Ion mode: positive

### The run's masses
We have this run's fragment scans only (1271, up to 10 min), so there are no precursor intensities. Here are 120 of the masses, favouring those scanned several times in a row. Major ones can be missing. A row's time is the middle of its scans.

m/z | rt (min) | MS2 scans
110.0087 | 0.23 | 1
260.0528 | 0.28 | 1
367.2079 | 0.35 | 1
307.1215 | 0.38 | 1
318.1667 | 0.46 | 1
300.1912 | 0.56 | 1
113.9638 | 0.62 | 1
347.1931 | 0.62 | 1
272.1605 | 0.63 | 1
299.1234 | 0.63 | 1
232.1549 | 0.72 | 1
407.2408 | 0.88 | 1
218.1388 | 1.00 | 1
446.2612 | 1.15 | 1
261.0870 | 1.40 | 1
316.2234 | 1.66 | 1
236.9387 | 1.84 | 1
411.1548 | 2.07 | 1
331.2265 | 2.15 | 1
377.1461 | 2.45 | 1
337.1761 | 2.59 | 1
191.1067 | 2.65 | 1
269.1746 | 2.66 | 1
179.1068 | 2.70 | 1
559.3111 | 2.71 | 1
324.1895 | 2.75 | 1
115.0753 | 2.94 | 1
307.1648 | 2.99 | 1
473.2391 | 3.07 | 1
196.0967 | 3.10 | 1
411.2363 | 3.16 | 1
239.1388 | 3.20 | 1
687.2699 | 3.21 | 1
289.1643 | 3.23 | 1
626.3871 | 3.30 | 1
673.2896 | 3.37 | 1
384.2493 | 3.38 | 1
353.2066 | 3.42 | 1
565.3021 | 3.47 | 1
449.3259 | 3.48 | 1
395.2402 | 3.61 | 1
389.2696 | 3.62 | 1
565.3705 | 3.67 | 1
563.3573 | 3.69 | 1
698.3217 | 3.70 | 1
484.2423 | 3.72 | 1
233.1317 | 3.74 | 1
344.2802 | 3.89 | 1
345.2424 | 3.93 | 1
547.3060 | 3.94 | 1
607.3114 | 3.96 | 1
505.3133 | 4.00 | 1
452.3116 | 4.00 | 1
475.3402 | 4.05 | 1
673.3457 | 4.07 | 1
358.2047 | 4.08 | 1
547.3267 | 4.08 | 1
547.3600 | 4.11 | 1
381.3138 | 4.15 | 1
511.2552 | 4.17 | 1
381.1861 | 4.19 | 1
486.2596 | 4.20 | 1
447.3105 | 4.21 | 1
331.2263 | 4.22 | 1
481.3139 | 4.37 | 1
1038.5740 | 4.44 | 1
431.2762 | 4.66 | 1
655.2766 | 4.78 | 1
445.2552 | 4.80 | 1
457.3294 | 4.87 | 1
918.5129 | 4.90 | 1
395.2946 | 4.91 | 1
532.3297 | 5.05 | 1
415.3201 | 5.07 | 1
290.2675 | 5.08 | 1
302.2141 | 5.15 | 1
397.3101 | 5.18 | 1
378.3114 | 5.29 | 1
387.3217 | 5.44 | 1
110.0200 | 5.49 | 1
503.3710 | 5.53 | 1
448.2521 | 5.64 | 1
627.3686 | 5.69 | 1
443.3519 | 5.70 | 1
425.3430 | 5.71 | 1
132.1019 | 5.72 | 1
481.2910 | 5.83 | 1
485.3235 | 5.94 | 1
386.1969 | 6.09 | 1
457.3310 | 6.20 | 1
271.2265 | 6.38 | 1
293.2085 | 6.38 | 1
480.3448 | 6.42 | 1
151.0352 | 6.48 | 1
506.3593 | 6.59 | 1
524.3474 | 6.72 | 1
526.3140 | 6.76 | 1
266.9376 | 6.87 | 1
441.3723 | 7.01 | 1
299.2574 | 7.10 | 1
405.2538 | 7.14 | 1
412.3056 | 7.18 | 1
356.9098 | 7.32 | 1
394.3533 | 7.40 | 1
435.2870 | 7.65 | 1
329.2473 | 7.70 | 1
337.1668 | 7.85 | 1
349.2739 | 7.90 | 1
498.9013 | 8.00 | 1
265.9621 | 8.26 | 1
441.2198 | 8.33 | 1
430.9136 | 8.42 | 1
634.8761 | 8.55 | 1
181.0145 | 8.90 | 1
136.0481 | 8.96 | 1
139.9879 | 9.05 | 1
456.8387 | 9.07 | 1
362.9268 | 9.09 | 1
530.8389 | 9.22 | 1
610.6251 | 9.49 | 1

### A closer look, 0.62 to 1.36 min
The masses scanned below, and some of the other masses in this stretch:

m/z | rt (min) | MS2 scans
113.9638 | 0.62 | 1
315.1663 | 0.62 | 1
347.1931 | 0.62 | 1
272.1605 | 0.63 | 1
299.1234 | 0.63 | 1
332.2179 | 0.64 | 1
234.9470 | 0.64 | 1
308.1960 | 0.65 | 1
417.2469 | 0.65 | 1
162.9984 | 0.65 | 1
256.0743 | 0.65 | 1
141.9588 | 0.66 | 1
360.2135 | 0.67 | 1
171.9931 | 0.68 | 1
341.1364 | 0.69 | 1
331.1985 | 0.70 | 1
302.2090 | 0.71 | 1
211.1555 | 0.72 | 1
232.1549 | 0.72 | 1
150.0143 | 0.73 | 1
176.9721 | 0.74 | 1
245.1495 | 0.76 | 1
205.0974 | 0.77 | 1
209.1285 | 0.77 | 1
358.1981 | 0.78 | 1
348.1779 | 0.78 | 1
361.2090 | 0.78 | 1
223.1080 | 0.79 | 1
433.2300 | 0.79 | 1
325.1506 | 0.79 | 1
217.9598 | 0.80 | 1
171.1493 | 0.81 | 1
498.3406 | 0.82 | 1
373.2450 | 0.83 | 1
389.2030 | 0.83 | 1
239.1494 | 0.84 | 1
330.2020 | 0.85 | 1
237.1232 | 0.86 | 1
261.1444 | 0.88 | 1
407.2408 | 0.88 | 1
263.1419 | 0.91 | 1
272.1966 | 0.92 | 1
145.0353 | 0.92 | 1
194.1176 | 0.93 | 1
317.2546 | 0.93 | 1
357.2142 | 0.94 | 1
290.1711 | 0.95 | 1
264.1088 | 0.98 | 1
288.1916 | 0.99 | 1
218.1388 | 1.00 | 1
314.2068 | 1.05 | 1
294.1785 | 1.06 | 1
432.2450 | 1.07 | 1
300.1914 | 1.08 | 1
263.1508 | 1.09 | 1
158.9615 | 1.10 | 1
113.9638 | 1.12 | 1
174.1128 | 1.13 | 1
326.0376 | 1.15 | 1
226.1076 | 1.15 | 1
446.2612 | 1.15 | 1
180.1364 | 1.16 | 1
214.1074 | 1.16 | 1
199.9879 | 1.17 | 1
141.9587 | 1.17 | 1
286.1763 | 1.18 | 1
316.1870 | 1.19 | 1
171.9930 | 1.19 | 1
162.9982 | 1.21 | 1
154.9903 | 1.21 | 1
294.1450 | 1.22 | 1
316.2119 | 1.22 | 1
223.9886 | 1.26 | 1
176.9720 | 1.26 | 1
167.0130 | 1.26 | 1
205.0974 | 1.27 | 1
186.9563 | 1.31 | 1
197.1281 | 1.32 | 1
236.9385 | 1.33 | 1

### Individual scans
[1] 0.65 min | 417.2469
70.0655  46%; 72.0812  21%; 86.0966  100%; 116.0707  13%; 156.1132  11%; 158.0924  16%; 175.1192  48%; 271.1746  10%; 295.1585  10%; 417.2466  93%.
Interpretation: Fragments: 175.1192 C6H15N4O2+, 86.0966 C5H12N+, 70.0655 C4H8N+. Ion C17H33N6O6+, likely [M+H]+ of C17H32N6O6; structure open. Likely class: Polypeptides.

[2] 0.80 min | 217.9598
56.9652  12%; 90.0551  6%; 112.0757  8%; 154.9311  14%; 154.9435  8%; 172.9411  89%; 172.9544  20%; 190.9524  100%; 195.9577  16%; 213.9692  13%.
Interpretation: Likely inorganic or metal-containing ion.

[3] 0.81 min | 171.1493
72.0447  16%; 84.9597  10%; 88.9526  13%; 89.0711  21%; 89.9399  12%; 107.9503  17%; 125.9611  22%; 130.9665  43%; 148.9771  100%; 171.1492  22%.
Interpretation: Assigned ions: 89.0711 C3H9N2O+, 72.0447 C3H6NO+. Tentative composition C9H19N2O+. Some main peaks are unassigned, so the spectrum may be mixed.

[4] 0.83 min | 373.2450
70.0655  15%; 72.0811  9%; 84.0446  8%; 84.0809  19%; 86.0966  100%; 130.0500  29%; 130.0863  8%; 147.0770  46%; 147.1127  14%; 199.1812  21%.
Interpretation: Fragments: 147.0770 C5H11N2O3+, 130.0500 C5H8NO3+, 86.0966 C5H12N+. Tentatively Ile-Ile-Gln, CCC(C)C(N)C(=O)NC(C(=O)NC(CCC(N)=O)C(=O)O)C(C)CC or a related isomer (C17H32N4O5, [M+H]+).
Structure candidates for C17H32N4O5 [M+H]+, most likely first:
Ile-Ile-Gln, CCC(C)C(N)C(=O)NC(C(=O)NC(CCC(N)=O)C(=O)O)C(C)CC, p=0.17
Ile-Leu-Gln, CCC(C)C(N)C(=O)NC(CC(C)C)C(=O)NC(CCC(N)=O)C(=O)O, p=0.05
Leu-Ile-Gln, CCC(C)C(NC(=O)C(N)CC(C)C)C(=O)NC(CCC(N)=O)C(=O)O, p=0.04
Leu-Leu-Gln, CC(C)CC(N)C(=O)NC(CC(C)C)C(=O)NC(CCC(N)=O)C(=O)O, p=0.04
other, p=0.70

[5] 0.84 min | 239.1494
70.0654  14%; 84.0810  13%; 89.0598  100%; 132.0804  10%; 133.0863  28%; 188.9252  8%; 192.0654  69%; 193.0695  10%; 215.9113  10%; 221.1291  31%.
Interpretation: Low-mass fragments fit 133.0863 C6H13O3+, 132.0804 C9H10N+, 89.0598 C4H9O2+, 84.0810 C5H10N+, 70.0654 C4H8N+. Possible markers: 133.0863 (polyethylene glycol unit), 89.0598 (polyethylene glycol unit). No confident formula. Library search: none.

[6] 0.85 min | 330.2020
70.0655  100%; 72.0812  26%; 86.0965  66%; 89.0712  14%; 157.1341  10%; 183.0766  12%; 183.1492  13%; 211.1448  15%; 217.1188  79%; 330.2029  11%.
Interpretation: Peaks explained: 217.1188 C9H17N2O4+, 70.0655 C4H8N+. Ion C15H28N3O5+, likely [M+H]+ of C15H27N3O5; structure open.
Structure candidates for C15H27N3O5 [M+H]+, most likely first:
Ile-Pro-Thr, CCC(C)C(N)C(=O)N1CCCC1C(=O)NC(C(=O)O)C(C)O, p=0.07
Leu-Pro-Thr, CC(C)CC(N)C(=O)N1CCCC1C(=O)NC(C(=O)O)C(C)O, p=0.03
other, p=0.90

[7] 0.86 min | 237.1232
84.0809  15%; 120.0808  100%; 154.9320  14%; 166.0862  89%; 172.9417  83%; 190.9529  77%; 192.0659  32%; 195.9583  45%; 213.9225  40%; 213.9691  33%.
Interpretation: Precursor loses C2H7N to 192.0659. Fragments: 192.0659 C10H10NO3+, 166.0862 C9H12NO2+, 120.0808 C8H10N+. Ion C12H17N2O3+, likely [M+H]+ of C12H16N2O3; structure open. Some main peaks are unassigned, so the spectrum may be mixed.

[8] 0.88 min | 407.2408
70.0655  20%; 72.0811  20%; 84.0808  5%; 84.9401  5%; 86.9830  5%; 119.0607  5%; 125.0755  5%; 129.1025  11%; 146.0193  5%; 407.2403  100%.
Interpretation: Low-mass fragments fit 129.1025 C6H13N2O+, 119.0607 C7H7N2+, 84.0808 C5H10N+, 72.0811 C4H10N+, 70.0655 C4H8N+. Possible markers: 84.0808 (lysine or pipecolate immonium), 70.0655 (proline immonium). No confident formula. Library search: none.

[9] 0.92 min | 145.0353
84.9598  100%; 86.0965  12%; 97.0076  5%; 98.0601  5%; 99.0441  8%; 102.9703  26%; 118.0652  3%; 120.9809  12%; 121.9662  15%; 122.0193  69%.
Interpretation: Low-mass fragments fit 99.0441 C5H7O2+. No confident formula. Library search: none.

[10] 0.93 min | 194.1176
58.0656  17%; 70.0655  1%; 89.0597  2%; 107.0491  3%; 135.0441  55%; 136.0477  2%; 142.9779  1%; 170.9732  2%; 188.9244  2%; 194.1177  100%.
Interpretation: Precursor loses C3H9N to 135.0441. Fragments: 135.0441 C8H7O2+, 58.0656 C3H8N+. [M]+ of C11H16NO2; best candidate, uncertain: (4-carboxyphenyl)methyl-trimethylazanium, C[N+](C)(C)Cc1ccc(C(=O)O)cc1.
Structure candidates for C11H16NO2 [M]+, most likely first:
(4-carboxyphenyl)methyl-trimethylazanium, C[N+](C)(C)Cc1ccc(C(=O)O)cc1, p=0.56
(3-carboxyphenyl)methyl-trimethylazanium, C[N+](C)(C)Cc1cccc(C(=O)O)c1, p=0.06
other, p=0.38

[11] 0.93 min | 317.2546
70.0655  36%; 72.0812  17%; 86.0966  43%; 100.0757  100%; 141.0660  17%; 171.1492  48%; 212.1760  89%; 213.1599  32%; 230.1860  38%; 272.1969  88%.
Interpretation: Precursor loses C2H7N to 272.1969. Tentative composition C15H33N4O3+. This ion alone may not settle the call.

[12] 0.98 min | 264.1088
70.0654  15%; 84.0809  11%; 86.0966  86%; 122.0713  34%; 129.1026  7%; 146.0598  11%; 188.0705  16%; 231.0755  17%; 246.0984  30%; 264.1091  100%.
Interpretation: Precursor loses H2O to 246.0984. Formula candidates: C11H14N5O3+, score 0.64. Top candidate: [M+H]+ of C11H13N5O3. Under C11H14N5O3+: assigned product ions: 246.0984 C11H12N5O2+, 146.0598 C9H8NO+, 122.0713 C6H8N3+, 84.0809 C5H10N+, 70.0654 C4H8N+. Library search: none.

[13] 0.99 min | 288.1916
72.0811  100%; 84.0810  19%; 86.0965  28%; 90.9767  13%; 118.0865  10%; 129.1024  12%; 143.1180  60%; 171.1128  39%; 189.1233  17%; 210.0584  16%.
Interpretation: Fragments: 189.1233 C8H17N2O3+, 171.1128 C8H15N2O2+, 143.1180 C7H15N2O+, 86.0965 C5H12N+, 84.0810 C5H10N+, 72.0811 C4H10N+. Tentatively Val-Ala-Val, CC(NC(=O)C(N)C(C)C)C(=O)NC(C(=O)O)C(C)C or a related isomer (C13H25N3O4, [M+H]+). Likely class: Polypeptides.

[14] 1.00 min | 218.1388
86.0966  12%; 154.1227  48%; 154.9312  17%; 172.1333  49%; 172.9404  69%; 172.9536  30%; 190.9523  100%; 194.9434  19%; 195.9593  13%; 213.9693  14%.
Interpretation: Precursor loses CH2O2 to 172.1333, CH2O2 + H2O to 154.1227, C5H8O4 to 86.0966. Fragments: 172.1333 C9H18NO2+, 154.1227 C9H16NO+. The ion is C10H20NO4+. Some main peaks are unassigned, so the spectrum may be mixed.

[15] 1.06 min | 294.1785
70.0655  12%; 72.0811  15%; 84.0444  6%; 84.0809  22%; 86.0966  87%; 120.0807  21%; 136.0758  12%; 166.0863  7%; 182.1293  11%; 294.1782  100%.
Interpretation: Tentative composition C13H25N3NaO3+. This ion alone may not settle the call.

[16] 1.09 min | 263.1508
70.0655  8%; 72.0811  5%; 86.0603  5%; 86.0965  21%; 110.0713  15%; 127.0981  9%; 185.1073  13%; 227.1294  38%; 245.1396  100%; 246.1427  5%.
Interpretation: Precursor loses H2O to 245.1396, 2 H2O to 227.1294. Formula candidates: C13H19N4O2+, score 0.72. Top candidate: [M+H]+ of C13H18N4O2. Under C13H19N4O2+: assigned product ions: 245.1396 C13H17N4O+, 227.1294 C13H15N4+, 86.0965 C5H12N+. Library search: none.

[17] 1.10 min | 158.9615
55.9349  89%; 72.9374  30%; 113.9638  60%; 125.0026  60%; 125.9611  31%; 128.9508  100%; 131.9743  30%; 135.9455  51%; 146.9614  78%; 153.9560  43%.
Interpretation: Likely salt cluster ion.

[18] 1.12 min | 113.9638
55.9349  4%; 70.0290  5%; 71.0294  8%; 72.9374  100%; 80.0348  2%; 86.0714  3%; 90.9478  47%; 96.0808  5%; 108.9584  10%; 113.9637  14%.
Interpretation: Likely iron adduct ion: FeC2H4NO+.

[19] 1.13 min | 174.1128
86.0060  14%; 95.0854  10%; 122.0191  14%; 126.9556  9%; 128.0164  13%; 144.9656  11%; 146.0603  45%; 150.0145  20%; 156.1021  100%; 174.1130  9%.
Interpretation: Precursor loses H2O to 156.1021. Fragment formulas: 156.1021 C8H14NO2+, 95.0854 C7H11+. Tentative composition C8H16NO3+.

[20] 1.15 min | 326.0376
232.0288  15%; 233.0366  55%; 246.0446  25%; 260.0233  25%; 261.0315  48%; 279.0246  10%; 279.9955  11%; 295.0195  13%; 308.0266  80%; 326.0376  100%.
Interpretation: Precursor loses H2O to 308.0266, C2H6O to 279.9955. Assigned product ions: 308.0266 C11H10N5O2S2+, 279.9955 C9H6N5O2S2+, 260.0233 C10H6N5O2S+, 246.0446 C10H8N5OS+, 232.0288 C9H6N5OS+. Likely Urothion, CSc1c(C(O)CO)sc2nc3nc(N)[nH]c(=O)c3nc12 (C11H11N5O3S2, [M+H]+). Likely class: Pteridines and derivatives.
Structure candidates for C11H11N5O3S2 [M+H]+, most likely first:
Urothion, CSc1c(C(O)CO)sc2nc3nc(N)[nH]c(=O)c3nc12, p=0.77
other, p=0.23

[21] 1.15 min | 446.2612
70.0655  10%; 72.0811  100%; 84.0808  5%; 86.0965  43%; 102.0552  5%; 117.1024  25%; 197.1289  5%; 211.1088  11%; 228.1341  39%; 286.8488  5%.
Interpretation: Ion C19H36N5O7+, likely [M+H]+ of C19H35N5O7; structure open.

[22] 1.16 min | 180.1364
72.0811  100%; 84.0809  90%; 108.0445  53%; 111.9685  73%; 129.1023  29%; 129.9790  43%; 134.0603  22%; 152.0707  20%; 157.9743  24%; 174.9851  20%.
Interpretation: Peaks explained: 84.0809 C5H10N+, 72.0811 C4H10N+. Tentative composition C11H18NO+.

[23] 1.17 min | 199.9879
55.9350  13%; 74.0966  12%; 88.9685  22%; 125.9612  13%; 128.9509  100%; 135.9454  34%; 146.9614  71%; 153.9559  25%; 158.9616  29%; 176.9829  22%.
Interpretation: Likely inorganic or metal-containing ion.

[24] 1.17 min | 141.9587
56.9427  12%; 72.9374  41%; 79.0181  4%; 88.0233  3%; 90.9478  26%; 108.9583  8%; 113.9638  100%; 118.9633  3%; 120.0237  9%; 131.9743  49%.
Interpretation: Likely inorganic or metal-containing ion.

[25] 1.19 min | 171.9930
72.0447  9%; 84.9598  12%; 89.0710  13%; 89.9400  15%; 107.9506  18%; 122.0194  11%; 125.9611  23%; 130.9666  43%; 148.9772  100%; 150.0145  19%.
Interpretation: Likely inorganic or metal-containing ion.

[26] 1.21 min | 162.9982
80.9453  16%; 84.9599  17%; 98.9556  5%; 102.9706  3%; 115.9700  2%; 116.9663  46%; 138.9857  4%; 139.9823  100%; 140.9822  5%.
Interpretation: Likely inorganic or metal-containing ion.

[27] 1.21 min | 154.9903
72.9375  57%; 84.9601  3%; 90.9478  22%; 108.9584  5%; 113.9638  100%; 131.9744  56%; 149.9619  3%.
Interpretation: Likely inorganic or metal-containing ion.

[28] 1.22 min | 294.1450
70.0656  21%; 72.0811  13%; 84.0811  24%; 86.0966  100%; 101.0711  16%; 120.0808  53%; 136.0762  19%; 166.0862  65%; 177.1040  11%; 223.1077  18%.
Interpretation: Tentatively Ala-Gly-Phe, CC(N)C(=O)NCC(=O)NC(Cc1ccccc1)C(=O)O or a related isomer (C14H19N3O4, [M+H]+).
Structure candidates for C14H19N3O4 [M+H]+, most likely first:
Ala-Gly-Phe, CC(N)C(=O)NCC(=O)NC(Cc1ccccc1)C(=O)O, p=0.36
other, p=0.64

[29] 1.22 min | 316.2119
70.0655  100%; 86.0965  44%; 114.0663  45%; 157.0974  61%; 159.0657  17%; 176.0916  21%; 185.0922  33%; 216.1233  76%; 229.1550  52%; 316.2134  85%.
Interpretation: Fragments: 216.1233 C10H18NO4+, 176.0916 C7H14NO4+, 159.0657 C7H11O4+, 86.0965 C5H12N+, 70.0655 C4H8N+. Ion C16H30NO5+, likely [M+H]+ of C16H29NO5; structure open.
Structure candidates for C16H29NO5 [M+H]+, most likely first:
COC(=O)CCC(=O)OCCN1C(C)(C)CC(O)CC1(C)C, p=0.38
C=C(CC(=O)OC)OOCCN1C(C)(C)CC(O)CC1(C)C, p=0.13
CC1(C)CC(O)CC(C)(C)N1CCOC(=O)CCCC(=O)O (in silico), p=0.04
other, p=0.45

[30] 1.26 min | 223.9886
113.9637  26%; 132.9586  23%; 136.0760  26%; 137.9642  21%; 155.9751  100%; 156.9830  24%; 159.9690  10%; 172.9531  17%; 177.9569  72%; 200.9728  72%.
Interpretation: Likely inorganic or metal-containing ion.

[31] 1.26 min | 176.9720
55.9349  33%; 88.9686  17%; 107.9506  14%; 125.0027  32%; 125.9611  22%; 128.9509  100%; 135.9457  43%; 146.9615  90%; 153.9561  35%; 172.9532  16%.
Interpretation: Likely inorganic or metal-containing ion.

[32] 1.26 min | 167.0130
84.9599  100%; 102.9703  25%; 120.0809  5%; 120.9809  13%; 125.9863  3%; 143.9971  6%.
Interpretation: Likely calcium adduct ion: CaC5H7N2O2+.

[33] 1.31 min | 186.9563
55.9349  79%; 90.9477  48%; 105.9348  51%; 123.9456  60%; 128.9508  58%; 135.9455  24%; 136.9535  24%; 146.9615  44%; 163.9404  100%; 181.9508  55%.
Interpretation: Likely inorganic or metal-containing ion.

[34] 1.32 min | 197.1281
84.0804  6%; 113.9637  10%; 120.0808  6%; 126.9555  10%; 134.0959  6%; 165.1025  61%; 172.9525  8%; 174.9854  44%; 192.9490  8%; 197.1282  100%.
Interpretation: Precursor loses CH4O to 165.1025. Peaks explained: 165.1025 C9H13N2O+, 84.0804 C5H10N+. The ion is C10H17N2O2+.

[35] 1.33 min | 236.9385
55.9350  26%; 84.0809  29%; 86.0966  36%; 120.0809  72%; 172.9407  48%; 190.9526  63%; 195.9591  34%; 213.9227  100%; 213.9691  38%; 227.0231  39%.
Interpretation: Likely inorganic or metal-containing ion.

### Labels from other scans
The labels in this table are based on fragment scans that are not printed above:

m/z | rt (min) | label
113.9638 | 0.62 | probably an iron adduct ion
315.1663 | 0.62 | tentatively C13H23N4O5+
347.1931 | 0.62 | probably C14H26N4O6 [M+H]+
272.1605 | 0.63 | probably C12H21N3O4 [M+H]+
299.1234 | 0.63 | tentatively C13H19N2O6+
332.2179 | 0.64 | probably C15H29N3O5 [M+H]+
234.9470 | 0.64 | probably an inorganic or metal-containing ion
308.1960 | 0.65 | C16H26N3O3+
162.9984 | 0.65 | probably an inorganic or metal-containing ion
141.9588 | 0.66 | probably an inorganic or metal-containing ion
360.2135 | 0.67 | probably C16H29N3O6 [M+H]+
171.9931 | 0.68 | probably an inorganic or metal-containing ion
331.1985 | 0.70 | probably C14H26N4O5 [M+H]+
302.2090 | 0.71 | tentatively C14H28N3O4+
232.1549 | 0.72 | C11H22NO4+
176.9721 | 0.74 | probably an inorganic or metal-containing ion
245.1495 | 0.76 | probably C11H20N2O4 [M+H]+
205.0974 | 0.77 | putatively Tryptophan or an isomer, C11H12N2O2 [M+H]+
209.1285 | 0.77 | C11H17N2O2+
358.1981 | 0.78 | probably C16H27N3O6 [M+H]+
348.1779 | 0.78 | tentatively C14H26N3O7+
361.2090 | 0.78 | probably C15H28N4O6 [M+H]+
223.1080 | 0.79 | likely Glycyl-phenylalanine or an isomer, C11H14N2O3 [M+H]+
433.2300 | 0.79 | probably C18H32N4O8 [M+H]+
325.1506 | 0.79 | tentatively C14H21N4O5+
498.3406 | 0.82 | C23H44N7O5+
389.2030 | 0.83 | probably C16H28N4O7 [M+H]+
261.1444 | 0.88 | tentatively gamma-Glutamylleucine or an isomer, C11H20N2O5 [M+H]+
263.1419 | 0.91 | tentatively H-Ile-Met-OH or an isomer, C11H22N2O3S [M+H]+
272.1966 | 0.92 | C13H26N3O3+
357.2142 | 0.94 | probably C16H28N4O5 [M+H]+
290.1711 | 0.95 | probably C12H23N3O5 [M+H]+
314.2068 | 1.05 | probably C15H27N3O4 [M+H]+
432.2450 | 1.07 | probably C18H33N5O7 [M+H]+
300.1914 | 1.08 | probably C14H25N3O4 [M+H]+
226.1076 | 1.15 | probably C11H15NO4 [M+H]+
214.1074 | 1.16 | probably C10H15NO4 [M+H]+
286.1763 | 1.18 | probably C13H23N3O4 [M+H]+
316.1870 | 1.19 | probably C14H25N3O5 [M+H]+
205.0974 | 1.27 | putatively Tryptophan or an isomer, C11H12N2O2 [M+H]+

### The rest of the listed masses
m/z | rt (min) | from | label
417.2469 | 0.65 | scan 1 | probably C17H32N6O6 [M+H]+
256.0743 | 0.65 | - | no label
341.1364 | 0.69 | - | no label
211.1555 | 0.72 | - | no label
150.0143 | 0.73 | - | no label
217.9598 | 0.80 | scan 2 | probably an inorganic or metal-containing ion
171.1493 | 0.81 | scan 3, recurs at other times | tentatively C9H19N2O+ (the spectrum may be mixed) (perhaps background, or a peak's tail)
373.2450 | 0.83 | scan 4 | tentatively Ile-Ile-Gln or an isomer, C17H32N4O5 [M+H]+
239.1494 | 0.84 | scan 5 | no label
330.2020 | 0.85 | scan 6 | probably C15H27N3O5 [M+H]+
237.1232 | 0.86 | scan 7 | probably C12H16N2O3 [M+H]+ (the spectrum may be mixed)
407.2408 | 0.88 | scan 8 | no label
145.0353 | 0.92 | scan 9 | no label
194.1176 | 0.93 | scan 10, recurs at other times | tentatively (4-carboxyphenyl)methyl-trimethylazanium, C11H16NO2 [M]+, usually a lab contaminant (perhaps background, or a peak's tail)
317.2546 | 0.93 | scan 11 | tentatively C15H33N4O3+
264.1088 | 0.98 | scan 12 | no label
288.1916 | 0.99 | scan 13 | tentatively Val-Ala-Val or an isomer, C13H25N3O4 [M+H]+
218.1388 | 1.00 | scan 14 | probably C10H20NO4+ (the spectrum may be mixed)
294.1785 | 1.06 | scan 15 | tentatively C13H25N3NaO3+
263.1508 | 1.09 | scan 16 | no label
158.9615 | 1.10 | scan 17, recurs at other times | probably a salt cluster ion (perhaps background, or a peak's tail)
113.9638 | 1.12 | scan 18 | probably an iron adduct ion
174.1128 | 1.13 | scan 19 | tentatively C8H16NO3+
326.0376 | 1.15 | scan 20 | likely Urothion, C11H11N5O3S2 [M+H]+
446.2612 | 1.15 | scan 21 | probably C19H35N5O7 [M+H]+
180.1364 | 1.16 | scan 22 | tentatively C11H18NO+
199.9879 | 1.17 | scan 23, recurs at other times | probably an inorganic or metal-containing ion (perhaps background, or a peak's tail)
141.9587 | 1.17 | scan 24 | probably an inorganic or metal-containing ion
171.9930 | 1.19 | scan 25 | probably an inorganic or metal-containing ion
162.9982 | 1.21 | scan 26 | probably an inorganic or metal-containing ion
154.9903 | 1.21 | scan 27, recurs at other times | probably an inorganic or metal-containing ion (perhaps background, or a peak's tail)
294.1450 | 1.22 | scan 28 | tentatively Ala-Gly-Phe or an isomer, C14H19N3O4 [M+H]+
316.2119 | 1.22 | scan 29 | probably C16H29NO5 [M+H]+
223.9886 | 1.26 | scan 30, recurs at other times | probably an inorganic or metal-containing ion (perhaps background, or a peak's tail)
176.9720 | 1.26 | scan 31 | probably an inorganic or metal-containing ion
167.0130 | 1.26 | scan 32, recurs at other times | probably a calcium adduct ion (perhaps background, or a peak's tail)
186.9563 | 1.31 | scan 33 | probably an inorganic or metal-containing ion
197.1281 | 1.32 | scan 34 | probably C10H17N2O2+
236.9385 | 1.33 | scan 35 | probably an inorganic or metal-containing ion